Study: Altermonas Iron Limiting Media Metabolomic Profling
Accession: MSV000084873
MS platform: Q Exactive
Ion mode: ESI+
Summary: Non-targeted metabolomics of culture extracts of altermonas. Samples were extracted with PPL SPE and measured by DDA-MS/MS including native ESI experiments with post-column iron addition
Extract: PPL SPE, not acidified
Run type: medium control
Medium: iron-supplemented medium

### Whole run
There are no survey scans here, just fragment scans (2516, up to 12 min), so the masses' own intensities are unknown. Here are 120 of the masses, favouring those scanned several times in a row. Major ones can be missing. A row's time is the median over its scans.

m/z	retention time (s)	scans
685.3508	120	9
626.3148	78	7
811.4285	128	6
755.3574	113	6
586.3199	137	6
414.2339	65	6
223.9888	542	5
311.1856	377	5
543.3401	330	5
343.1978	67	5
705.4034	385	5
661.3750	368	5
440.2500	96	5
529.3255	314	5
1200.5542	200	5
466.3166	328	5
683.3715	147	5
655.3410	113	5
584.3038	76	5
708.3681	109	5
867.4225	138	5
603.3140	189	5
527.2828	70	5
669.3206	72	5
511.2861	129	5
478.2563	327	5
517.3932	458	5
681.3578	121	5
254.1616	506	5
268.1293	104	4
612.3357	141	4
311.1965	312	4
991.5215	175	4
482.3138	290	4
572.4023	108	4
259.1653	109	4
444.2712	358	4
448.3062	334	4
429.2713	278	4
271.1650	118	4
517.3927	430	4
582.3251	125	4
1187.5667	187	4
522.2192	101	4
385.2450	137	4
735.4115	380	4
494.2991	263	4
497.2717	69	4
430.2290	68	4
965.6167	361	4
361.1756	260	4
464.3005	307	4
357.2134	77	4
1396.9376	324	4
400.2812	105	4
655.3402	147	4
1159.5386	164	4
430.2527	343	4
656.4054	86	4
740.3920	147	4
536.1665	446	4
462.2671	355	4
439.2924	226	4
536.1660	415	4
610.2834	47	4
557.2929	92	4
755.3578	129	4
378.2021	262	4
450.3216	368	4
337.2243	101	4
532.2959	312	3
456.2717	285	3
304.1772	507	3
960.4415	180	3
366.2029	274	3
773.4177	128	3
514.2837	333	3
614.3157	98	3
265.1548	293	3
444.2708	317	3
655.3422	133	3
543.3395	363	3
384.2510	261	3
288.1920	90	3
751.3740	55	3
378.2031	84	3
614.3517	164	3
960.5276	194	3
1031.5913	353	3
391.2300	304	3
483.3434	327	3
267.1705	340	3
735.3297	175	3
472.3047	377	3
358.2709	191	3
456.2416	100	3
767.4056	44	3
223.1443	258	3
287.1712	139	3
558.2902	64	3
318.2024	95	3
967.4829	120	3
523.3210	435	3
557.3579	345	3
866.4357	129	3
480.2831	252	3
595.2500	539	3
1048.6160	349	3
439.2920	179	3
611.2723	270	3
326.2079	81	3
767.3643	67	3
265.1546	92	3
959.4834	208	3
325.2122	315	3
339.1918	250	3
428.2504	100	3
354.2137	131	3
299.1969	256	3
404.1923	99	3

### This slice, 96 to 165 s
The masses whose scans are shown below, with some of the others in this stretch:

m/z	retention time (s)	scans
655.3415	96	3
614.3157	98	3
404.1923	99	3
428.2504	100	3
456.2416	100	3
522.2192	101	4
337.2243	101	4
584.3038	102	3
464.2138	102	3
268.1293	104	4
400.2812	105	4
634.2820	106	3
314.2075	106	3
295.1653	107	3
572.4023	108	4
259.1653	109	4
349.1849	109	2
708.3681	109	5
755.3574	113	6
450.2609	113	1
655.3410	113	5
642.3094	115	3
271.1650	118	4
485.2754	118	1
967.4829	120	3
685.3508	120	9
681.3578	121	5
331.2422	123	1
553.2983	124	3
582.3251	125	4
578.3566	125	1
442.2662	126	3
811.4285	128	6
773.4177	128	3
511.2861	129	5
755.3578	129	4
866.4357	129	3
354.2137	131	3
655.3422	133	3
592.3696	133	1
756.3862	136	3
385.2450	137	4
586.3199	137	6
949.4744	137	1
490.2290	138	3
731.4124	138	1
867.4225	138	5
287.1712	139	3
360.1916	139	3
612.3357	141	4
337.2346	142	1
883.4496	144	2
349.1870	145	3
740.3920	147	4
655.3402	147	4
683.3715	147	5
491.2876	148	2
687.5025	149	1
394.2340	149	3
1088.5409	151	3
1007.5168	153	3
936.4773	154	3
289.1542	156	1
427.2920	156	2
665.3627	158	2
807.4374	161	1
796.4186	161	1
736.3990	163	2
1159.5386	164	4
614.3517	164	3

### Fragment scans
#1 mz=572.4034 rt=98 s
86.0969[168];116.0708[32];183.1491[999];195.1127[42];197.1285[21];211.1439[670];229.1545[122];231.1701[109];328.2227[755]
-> Tentative composition C28H54N5O7+.
Assigned peaks:
- 86.0969: C5H12N+
- 183.1491: C10H19N2O+
- 195.1127: C10H15N2O2+
- 211.1439: C11H19N2O2+
- 229.1545: C11H21N2O3+
- 231.1701: C11H23N2O3+
- 328.2227: C16H30N3O4+

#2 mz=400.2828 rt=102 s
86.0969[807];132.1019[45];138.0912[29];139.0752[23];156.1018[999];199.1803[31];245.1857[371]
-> C20H38N3O5+; most likely C20H37N3O5 as [M+H]+. No structure assigned.
Structure candidates for C20H37N3O5 [M+H]+, most likely first:
- CCCCC(NC(=O)C(CC(C)C)NC(=O)C(CC(C)C)NC(C)=O)C(=O)O, p=26%
- none of these, p=74%
Assigned peaks:
- 86.0969: C5H12N+
- 132.1019: C6H14NO2+
- 156.1018: C8H14NO2+
- 245.1857: C12H25N2O3+ loss of C8H13NO2

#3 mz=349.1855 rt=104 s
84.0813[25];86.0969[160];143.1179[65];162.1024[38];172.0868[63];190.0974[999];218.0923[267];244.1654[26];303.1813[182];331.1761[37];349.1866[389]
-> Tentative composition C17H25N4O4+.
Assigned peaks:
- 86.0969: C5H12N+
- 143.1179: C7H15N2O+
- 172.0868: C10H10N3+ loss of C7H15NO4
- 190.0974: C10H12N3O+ loss of C7H13NO3
- 218.0923: C11H12N3O2+ loss of C6H13NO2
- 303.1813: C16H23N4O2+ loss of CH2O2
- 349.1866: precursor

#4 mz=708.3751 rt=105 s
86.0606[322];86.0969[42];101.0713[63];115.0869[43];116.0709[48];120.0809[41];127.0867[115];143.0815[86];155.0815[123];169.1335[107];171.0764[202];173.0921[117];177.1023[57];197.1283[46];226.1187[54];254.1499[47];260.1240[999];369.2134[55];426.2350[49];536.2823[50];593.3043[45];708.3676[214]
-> Low-mass fragments fit 173.0921 C7H13N2O3+, 171.0764 C7H11N2O3+, 155.0815 C7H11N2O2+, 143.0815 C6H11N2O2+, 127.0867 C6H11N2O+, 101.0713 C4H9N2O+, 86.0606 C4H8NO+.

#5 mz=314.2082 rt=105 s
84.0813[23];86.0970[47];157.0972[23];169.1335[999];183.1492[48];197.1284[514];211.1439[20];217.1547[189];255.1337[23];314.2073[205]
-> [M+H]+ of C15H27N3O4; a weak lead is Pro-Val-Val, CC(C)C(NC(=O)C(NC(=O)C1CCCN1)C(C)C)C(=O)O or something close to it.
Assigned peaks:
- 86.0970: C5H12N+
- 169.1335: C9H17N2O+ loss of C6H11NO3
- 183.1492: C10H19N2O+ loss of C5H9NO3
- 197.1284: C10H17N2O2+ loss of C5H11NO2
- 217.1547: C10H21N2O3+ loss of C5H7NO
- 314.2073: precursor

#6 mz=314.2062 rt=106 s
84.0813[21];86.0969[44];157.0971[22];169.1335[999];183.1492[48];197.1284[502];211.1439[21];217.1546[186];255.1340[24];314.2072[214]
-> [M+H]+ of C15H27N3O4; a weak lead is Pro-Val-Val, CC(C)C(NC(=O)C(NC(=O)C1CCCN1)C(C)C)C(=O)O or something close to it.
Assigned peaks:
- 86.0969: C5H12N+
- 169.1335: C9H17N2O+ loss of C6H11NO3
- 183.1492: C10H19N2O+ loss of C5H9NO3
- 197.1284: C10H17N2O2+ loss of C5H11NO2
- 217.1546: C10H21N2O3+ loss of C5H7NO
- 314.2072: precursor

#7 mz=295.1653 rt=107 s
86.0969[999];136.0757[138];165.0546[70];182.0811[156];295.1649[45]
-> [M+H]+ of C15H22N2O4; a weak lead is H-Leu-Tyr-OH, CC(C)CC(N)C(=O)NC(Cc1ccc(O)cc1)C(=O)O or something close to it.
Assigned peaks:
- 86.0969: C5H12N+
- 136.0757: C8H10NO+ loss of C7H13NO3
- 165.0546: C9H9O3+ loss of C6H14N2O
- 182.0811: C9H12NO3+ loss of C6H11NO
- 295.1649: precursor

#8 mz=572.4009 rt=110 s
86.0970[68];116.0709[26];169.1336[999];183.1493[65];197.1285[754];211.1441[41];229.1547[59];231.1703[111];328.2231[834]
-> Tentative composition C28H54N5O7+.
Assigned peaks:
- 86.0970: C5H12N+
- 169.1336: C9H17N2O+
- 183.1493: C10H19N2O+
- 197.1285: C10H17N2O2+
- 211.1441: C11H19N2O2+
- 229.1547: C11H21N2O3+
- 231.1703: C11H23N2O3+
- 328.2231: C16H30N3O4+

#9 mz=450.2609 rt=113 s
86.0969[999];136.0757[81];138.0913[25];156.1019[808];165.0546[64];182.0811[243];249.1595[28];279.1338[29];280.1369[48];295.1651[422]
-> [M+H]+ of C23H35N3O6; a weak lead is N-Acetyl-leu-leu-tyr, CC(=O)NC(CC(C)C)C(=O)NC(CC(C)C)C(=O)NC(Cc1ccc(O)cc1)C(=O)O or something close to it.
Structure candidates for C23H35N3O6 [M+H]+, most likely first:
- N-Acetyl-leu-leu-tyr, CC(=O)NC(CC(C)C)C(=O)NC(CC(C)C)C(=O)NC(Cc1ccc(O)cc1)C(=O)O, p=21%
- none of these, p=79%
Assigned peaks:
- 86.0969: C5H12N+
- 136.0757: C8H10NO+
- 156.1019: C8H14NO2+
- 165.0546: C9H9O3+
- 182.0811: C9H12NO3+
- 295.1651: C15H23N2O4+ loss of C8H13NO2

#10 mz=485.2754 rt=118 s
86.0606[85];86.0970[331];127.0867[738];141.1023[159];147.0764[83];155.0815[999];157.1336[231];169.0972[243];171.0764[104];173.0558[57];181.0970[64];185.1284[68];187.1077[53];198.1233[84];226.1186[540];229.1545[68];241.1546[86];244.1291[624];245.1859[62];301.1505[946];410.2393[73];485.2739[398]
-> Ranked ion formulas (unconfirmed): C26H37N4O5+, score 0.32. Low-mass fragments fit 173.0558 C6H9N2O4+, 171.0764 C7H11N2O3+, 157.1336 C8H17N2O+, 155.0815 C7H11N2O2+, 147.0764 C5H11N2O3+, 141.1023 C7H13N2O+, 127.0867 C6H11N2O+, 86.0970 C5H12N+, 86.0606 C4H8NO+. Possible markers: 86.0970 (leucine or isoleucine immonium).

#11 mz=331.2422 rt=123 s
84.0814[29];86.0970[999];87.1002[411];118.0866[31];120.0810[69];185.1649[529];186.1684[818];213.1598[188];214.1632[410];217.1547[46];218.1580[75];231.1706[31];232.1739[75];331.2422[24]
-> [M+H]+ of C16H31N3O4; a weak lead is Ile-Val-Val, CCC(C)C(N)C(=O)NC(C(=O)NC(C(=O)O)C(C)C)C(C)C or something close to it. The selected precursor is its M+1 isotope peak.

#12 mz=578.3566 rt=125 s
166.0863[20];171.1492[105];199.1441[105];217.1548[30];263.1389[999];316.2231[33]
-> Unassigned.

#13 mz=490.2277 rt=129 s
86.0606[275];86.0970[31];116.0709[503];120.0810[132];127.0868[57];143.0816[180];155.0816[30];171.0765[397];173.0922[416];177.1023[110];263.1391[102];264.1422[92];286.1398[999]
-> [M+H]+ of C23H31N5O7; a weak lead is Gly-Phe-Hyp-Gly-Pro, NCC(=O)NC(Cc1ccccc1)C(=O)N1CC(O)CC1C(=O)NCC(=O)N1CCCC1C(=O)O or something close to it. Likely class: Carboxylic acids and derivatives.
Assigned peaks:
- 86.0606: C4H8NO+
- 116.0709: C5H10NO2+
- 120.0810: C8H10N+
- 127.0868: C6H11N2O+
- 143.0816: C6H11N2O2+
- 171.0765: C7H11N2O3+
- 173.0922: C7H13N2O3+
- 177.1023: C10H13N2O+
- 263.1391: C14H19N2O3+
- 286.1398: C12H20N3O5+

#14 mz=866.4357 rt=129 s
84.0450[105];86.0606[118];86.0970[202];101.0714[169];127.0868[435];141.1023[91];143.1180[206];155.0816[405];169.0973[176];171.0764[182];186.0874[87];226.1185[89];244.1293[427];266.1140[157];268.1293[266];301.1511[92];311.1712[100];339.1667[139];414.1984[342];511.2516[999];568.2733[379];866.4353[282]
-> Low-mass fragments fit 171.0764 C7H11N2O3+, 169.0973 C8H13N2O2+, 155.0816 C7H11N2O2+, 143.1180 C7H15N2O+, 141.1023 C7H13N2O+, 127.0868 C6H11N2O+, 101.0714 C4H9N2O+, 86.0970 C5H12N+, 86.0606 C4H8NO+, 84.0450 C4H6NO+. Possible markers: 86.0970 (leucine or isoleucine immonium).

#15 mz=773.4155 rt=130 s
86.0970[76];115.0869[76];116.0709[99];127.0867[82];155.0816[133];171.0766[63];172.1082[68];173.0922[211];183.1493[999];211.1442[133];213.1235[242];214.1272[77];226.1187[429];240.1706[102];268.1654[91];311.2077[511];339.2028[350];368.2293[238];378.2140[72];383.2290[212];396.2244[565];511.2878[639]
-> C37H57N8O10+; most likely C37H56N8O10 as [M+H]+. No structure assigned.
Assigned peaks:
- 86.0970: C5H12N+
- 115.0869: C5H11N2O+
- 116.0709: C5H10NO2+
- 127.0867: C6H11N2O+
- 155.0816: C7H11N2O2+
- 171.0766: C7H11N2O3+
- 172.1082: C7H14N3O2+
- 173.0922: C7H13N2O3+
- 183.1493: C10H19N2O+
- 211.1442: C11H19N2O2+
- 213.1235: C10H17N2O3+
- 226.1187: C10H16N3O3+
- 240.1706: C12H22N3O2+
- 268.1654: C13H22N3O3+
- 511.2878: C23H39N6O7+

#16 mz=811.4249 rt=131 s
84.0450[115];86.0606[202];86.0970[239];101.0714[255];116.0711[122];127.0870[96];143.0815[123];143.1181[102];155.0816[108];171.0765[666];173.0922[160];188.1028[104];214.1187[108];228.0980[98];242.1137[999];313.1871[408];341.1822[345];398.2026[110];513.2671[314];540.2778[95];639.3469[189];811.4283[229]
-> Low-mass fragments fit 173.0922 C7H13N2O3+, 171.0765 C7H11N2O3+, 155.0816 C7H11N2O2+, 143.1181 C7H15N2O+, 143.0815 C6H11N2O2+, 127.0870 C6H11N2O+, 116.0711 C5H10NO2+, 101.0714 C4H9N2O+, 86.0970 C5H12N+, 86.0606 C4H8NO+, 84.0450 C4H6NO+. Possible markers: 86.0970 (leucine or isoleucine immonium).

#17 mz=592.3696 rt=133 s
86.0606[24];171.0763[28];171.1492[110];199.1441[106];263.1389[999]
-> Ranked ion formulas (unconfirmed): C30H50N5O7+, score 0.10. Low-mass fragments fit 171.1492 C9H19N2O+.

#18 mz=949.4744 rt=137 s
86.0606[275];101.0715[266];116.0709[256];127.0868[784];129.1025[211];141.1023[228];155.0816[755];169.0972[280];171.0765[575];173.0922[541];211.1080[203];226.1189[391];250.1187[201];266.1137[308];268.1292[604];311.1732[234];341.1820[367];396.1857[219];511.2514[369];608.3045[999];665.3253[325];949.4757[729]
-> Tentative composition C41H65N12O14+. Another ion of the same compound would help confirm this.
Assigned peaks:
- 86.0606: C4H8NO+
- 101.0715: C4H9N2O+
- 116.0709: C5H10NO2+
- 127.0868: C6H11N2O+
- 129.1025: C6H13N2O+
- 141.1023: C7H13N2O+
- 155.0816: C7H11N2O2+
- 169.0972: C8H13N2O2+
- 171.0765: C7H11N2O3+
- 173.0922: C7H13N2O3+
- 211.1080: C10H15N2O3+
- 226.1189: C10H16N3O3+
- 250.1187: C12H16N3O3+
- 266.1137: C12H16N3O4+
- 268.1292: C12H18N3O4+
- 311.1732: C15H19N8+
- 949.4757: precursor

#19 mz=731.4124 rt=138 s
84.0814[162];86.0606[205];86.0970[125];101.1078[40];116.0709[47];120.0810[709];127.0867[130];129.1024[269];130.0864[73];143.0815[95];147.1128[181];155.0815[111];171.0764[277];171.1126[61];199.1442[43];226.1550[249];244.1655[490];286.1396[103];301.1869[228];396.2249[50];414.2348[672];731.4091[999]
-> C35H55N8O9+; most likely C35H54N8O9 as [M+H]+. No structure assigned.
Assigned peaks:
- 84.0814: C5H10N+
- 86.0606: C4H8NO+
- 86.0970: C5H12N+
- 101.1078: C5H13N2+
- 116.0709: C5H10NO2+
- 120.0810: C8H10N+
- 127.0867: C6H11N2O+
- 129.1024: C6H13N2O+
- 130.0864: C6H12NO2+
- 143.0815: C6H11N2O2+
- 147.1128: C6H15N2O2+
- 155.0815: C7H11N2O2+
- 171.0764: C7H11N2O3+
- 171.1126: C8H15N2O2+
- 199.1442: C10H19N2O2+
- 226.1550: C11H20N3O2+
- 244.1655: C11H22N3O3+
- 286.1396: C12H20N3O5+
- 301.1869: C13H25N4O4+
- 414.2348: C18H32N5O6+
- 731.4091: precursor

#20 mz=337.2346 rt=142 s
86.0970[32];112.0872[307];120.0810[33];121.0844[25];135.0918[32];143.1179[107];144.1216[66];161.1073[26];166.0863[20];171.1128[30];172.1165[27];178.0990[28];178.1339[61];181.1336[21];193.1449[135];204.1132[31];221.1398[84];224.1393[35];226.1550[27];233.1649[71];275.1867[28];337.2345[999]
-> Ranked ion formulas (unconfirmed): C16H29N6O2+, score 0.47. Low-mass fragments fit 161.1073 C10H13N2+, 143.1179 C7H15N2O+, 135.0918 C8H11N2+, 120.0810 C8H10N+, 86.0970 C5H12N+.

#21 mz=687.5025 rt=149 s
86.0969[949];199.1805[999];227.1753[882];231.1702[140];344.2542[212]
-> Tentative composition C34H67N6O8+.
Structure candidates for C17H33N3O4 [2M+H]+, most likely first:
- Leu-Leu-Val, CC(C)CC(N)C(=O)NC(CC(C)C)C(=O)NC(C(=O)O)C(C)C, p=10%
- Leu-Ile-Val, CCC(C)C(NC(=O)C(N)CC(C)C)C(=O)NC(C(=O)O)C(C)C, p=3%
- Ile-Leu-Val, CCC(C)C(N)C(=O)NC(CC(C)C)C(=O)NC(C(=O)O)C(C)C, p=3%
- none of these, p=84%
Assigned peaks:
- 86.0969: C5H12N+
- 199.1805: C11H23N2O+
- 227.1753: C12H23N2O2+
- 231.1702: C11H23N2O3+
- 344.2542: C17H34N3O4+

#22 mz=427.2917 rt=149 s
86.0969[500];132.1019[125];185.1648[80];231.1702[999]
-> Tentative composition C21H39N4O5+.
Assigned peaks:
- 86.0969: C5H12N+
- 132.1019: C6H14NO2+
- 185.1648: C10H21N2O+
- 231.1702: C11H23N2O3+ loss of C10H16N2O2

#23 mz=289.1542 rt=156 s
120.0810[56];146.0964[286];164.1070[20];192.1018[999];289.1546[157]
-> Ranked ion formulas (unconfirmed): C16H21N2O3+, score 0.84. The first would be C16H20N2O3 as [M+H]+. Assuming C16H21N2O3+: assigned product ions: 192.1018 C11H14NO2+, 146.0964 C10H12N+, 120.0810 C8H10N+.

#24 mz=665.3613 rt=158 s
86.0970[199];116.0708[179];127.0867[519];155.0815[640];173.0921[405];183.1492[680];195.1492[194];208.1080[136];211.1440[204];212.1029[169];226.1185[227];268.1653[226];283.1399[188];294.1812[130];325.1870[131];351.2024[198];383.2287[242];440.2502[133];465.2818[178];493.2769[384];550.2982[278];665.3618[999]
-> C30H49N8O9+; most likely C30H48N8O9 as [M+H]+. No structure assigned.
Assigned peaks:
- 86.0970: C5H12N+
- 116.0708: C5H10NO2+
- 127.0867: C6H11N2O+
- 155.0815: C7H11N2O2+
- 173.0921: C7H13N2O3+
- 183.1492: C10H19N2O+
- 195.1492: C11H19N2O+
- 208.1080: C10H14N3O2+
- 211.1440: C11H19N2O2+
- 212.1029: C9H14N3O3+
- 226.1185: C10H16N3O3+
- 268.1653: C13H22N3O3+
- 294.1812: C15H24N3O3+
- 440.2502: C20H34N5O6+
- 493.2769: C23H37N6O6+ loss of C7H12N2O3
- 550.2982: C25H40N7O7+ loss of C5H9NO2
- 665.3618: precursor

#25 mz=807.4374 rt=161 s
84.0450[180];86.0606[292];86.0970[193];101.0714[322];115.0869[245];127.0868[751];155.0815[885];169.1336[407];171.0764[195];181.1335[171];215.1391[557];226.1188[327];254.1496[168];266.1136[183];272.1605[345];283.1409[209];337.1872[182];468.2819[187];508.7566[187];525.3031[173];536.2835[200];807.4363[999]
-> Low-mass fragments fit 171.0764 C7H11N2O3+, 169.1336 C9H17N2O+, 155.0815 C7H11N2O2+, 127.0868 C6H11N2O+, 115.0869 C5H11N2O+, 101.0714 C4H9N2O+, 86.0970 C5H12N+, 86.0606 C4H8NO+, 84.0450 C4H6NO+. Possible markers: 86.0970 (leucine or isoleucine immonium), 84.0450 (glutamate or glutamine fragment).

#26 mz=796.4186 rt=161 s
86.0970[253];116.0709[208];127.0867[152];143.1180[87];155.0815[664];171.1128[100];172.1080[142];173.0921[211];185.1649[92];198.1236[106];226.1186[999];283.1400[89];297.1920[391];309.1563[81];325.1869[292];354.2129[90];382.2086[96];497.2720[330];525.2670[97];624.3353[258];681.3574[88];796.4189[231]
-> Low-mass fragments fit 173.0921 C7H13N2O3+, 172.1080 C7H14N3O2+, 171.1128 C8H15N2O2+, 155.0815 C7H11N2O2+, 143.1180 C7H15N2O+, 127.0867 C6H11N2O+, 116.0709 C5H10NO2+, 86.0970 C5H12N+. Possible markers: 86.0970 (leucine or isoleucine immonium).

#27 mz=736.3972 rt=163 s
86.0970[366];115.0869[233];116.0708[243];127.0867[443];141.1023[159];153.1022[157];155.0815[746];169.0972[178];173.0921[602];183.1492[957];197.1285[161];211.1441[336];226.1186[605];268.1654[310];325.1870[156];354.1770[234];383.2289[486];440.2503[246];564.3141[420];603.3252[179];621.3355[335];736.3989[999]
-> C33H54N9O10+; most likely C33H53N9O10 as [M+H]+. No structure assigned.
Assigned peaks:
- 86.0970: C5H12N+
- 115.0869: C5H11N2O+
- 116.0708: C5H10NO2+
- 127.0867: C6H11N2O+
- 141.1023: C7H13N2O+
- 153.1022: C8H13N2O+
- 155.0815: C7H11N2O2+
- 169.0972: C8H13N2O2+
- 173.0921: C7H13N2O3+
- 183.1492: C10H19N2O+
- 197.1285: C10H17N2O2+
- 211.1441: C11H19N2O2+
- 226.1186: C10H16N3O3+
- 268.1654: C13H22N3O3+
- 564.3141: C26H42N7O7+ loss of C7H12N2O3
- 621.3355: C28H45N8O8+ loss of C5H9NO2
- 736.3989: precursor

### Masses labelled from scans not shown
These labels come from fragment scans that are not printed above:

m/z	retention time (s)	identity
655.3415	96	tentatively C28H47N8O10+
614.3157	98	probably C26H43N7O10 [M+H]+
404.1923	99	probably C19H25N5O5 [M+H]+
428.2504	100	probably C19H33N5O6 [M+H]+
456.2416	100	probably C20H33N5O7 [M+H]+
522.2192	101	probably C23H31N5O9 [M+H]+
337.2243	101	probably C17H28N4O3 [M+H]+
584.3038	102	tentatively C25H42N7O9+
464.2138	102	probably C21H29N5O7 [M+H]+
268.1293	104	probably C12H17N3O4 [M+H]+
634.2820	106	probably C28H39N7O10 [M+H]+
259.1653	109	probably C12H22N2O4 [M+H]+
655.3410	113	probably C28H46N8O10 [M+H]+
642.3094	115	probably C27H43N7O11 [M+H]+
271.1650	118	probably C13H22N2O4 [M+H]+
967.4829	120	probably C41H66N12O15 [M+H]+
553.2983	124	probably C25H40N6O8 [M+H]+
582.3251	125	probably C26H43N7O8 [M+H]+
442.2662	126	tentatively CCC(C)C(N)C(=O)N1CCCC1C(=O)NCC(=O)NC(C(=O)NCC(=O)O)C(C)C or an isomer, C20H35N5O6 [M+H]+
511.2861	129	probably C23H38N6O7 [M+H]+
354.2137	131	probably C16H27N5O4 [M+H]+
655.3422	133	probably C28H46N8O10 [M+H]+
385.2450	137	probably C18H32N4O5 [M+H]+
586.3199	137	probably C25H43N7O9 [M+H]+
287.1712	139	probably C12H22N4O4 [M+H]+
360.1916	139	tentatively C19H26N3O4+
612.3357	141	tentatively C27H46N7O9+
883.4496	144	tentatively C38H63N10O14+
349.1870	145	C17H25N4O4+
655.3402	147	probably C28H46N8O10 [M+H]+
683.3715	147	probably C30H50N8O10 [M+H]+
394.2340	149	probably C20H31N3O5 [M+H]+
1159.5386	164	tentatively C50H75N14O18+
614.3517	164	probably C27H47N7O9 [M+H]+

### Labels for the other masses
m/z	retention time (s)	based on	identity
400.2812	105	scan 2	probably C20H37N3O5 [M+H]+
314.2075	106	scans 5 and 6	tentatively Pro-Val-Val or an isomer, C15H27N3O4 [M+H]+
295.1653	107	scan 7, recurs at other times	tentatively H-Leu-Tyr-OH or an isomer, C15H22N2O4 [M+H]+ (perhaps background, or a peak's tail)
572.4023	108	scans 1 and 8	tentatively C28H54N5O7+
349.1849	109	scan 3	tentatively C17H25N4O4+
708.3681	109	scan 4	no label
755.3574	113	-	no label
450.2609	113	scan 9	tentatively N-Acetyl-leu-leu-tyr or an isomer, C23H35N3O6 [M+H]+
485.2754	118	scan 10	no label
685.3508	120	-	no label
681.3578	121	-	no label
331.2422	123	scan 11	perhaps an isotope peak of C16H32N3O4+
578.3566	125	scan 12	no label
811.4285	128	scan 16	no label
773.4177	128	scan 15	probably C37H56N8O10 [M+H]+
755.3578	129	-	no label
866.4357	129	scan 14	no label
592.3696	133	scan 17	no label
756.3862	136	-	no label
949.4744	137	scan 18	tentatively C41H65N12O14+
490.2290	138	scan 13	tentatively Gly-Phe-Hyp-Gly-Pro or an isomer, C23H31N5O7 [M+H]+
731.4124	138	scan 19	probably C35H54N8O9 [M+H]+
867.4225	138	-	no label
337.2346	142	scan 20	no label
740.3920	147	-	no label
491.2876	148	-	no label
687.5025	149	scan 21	tentatively C34H67N6O8+
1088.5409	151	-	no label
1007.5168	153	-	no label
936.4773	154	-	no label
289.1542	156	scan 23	no label
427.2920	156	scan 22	tentatively C21H39N4O5+
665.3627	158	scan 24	probably C30H48N8O9 [M+H]+
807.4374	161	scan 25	no label
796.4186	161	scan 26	no label
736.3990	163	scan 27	probably C33H53N9O10 [M+H]+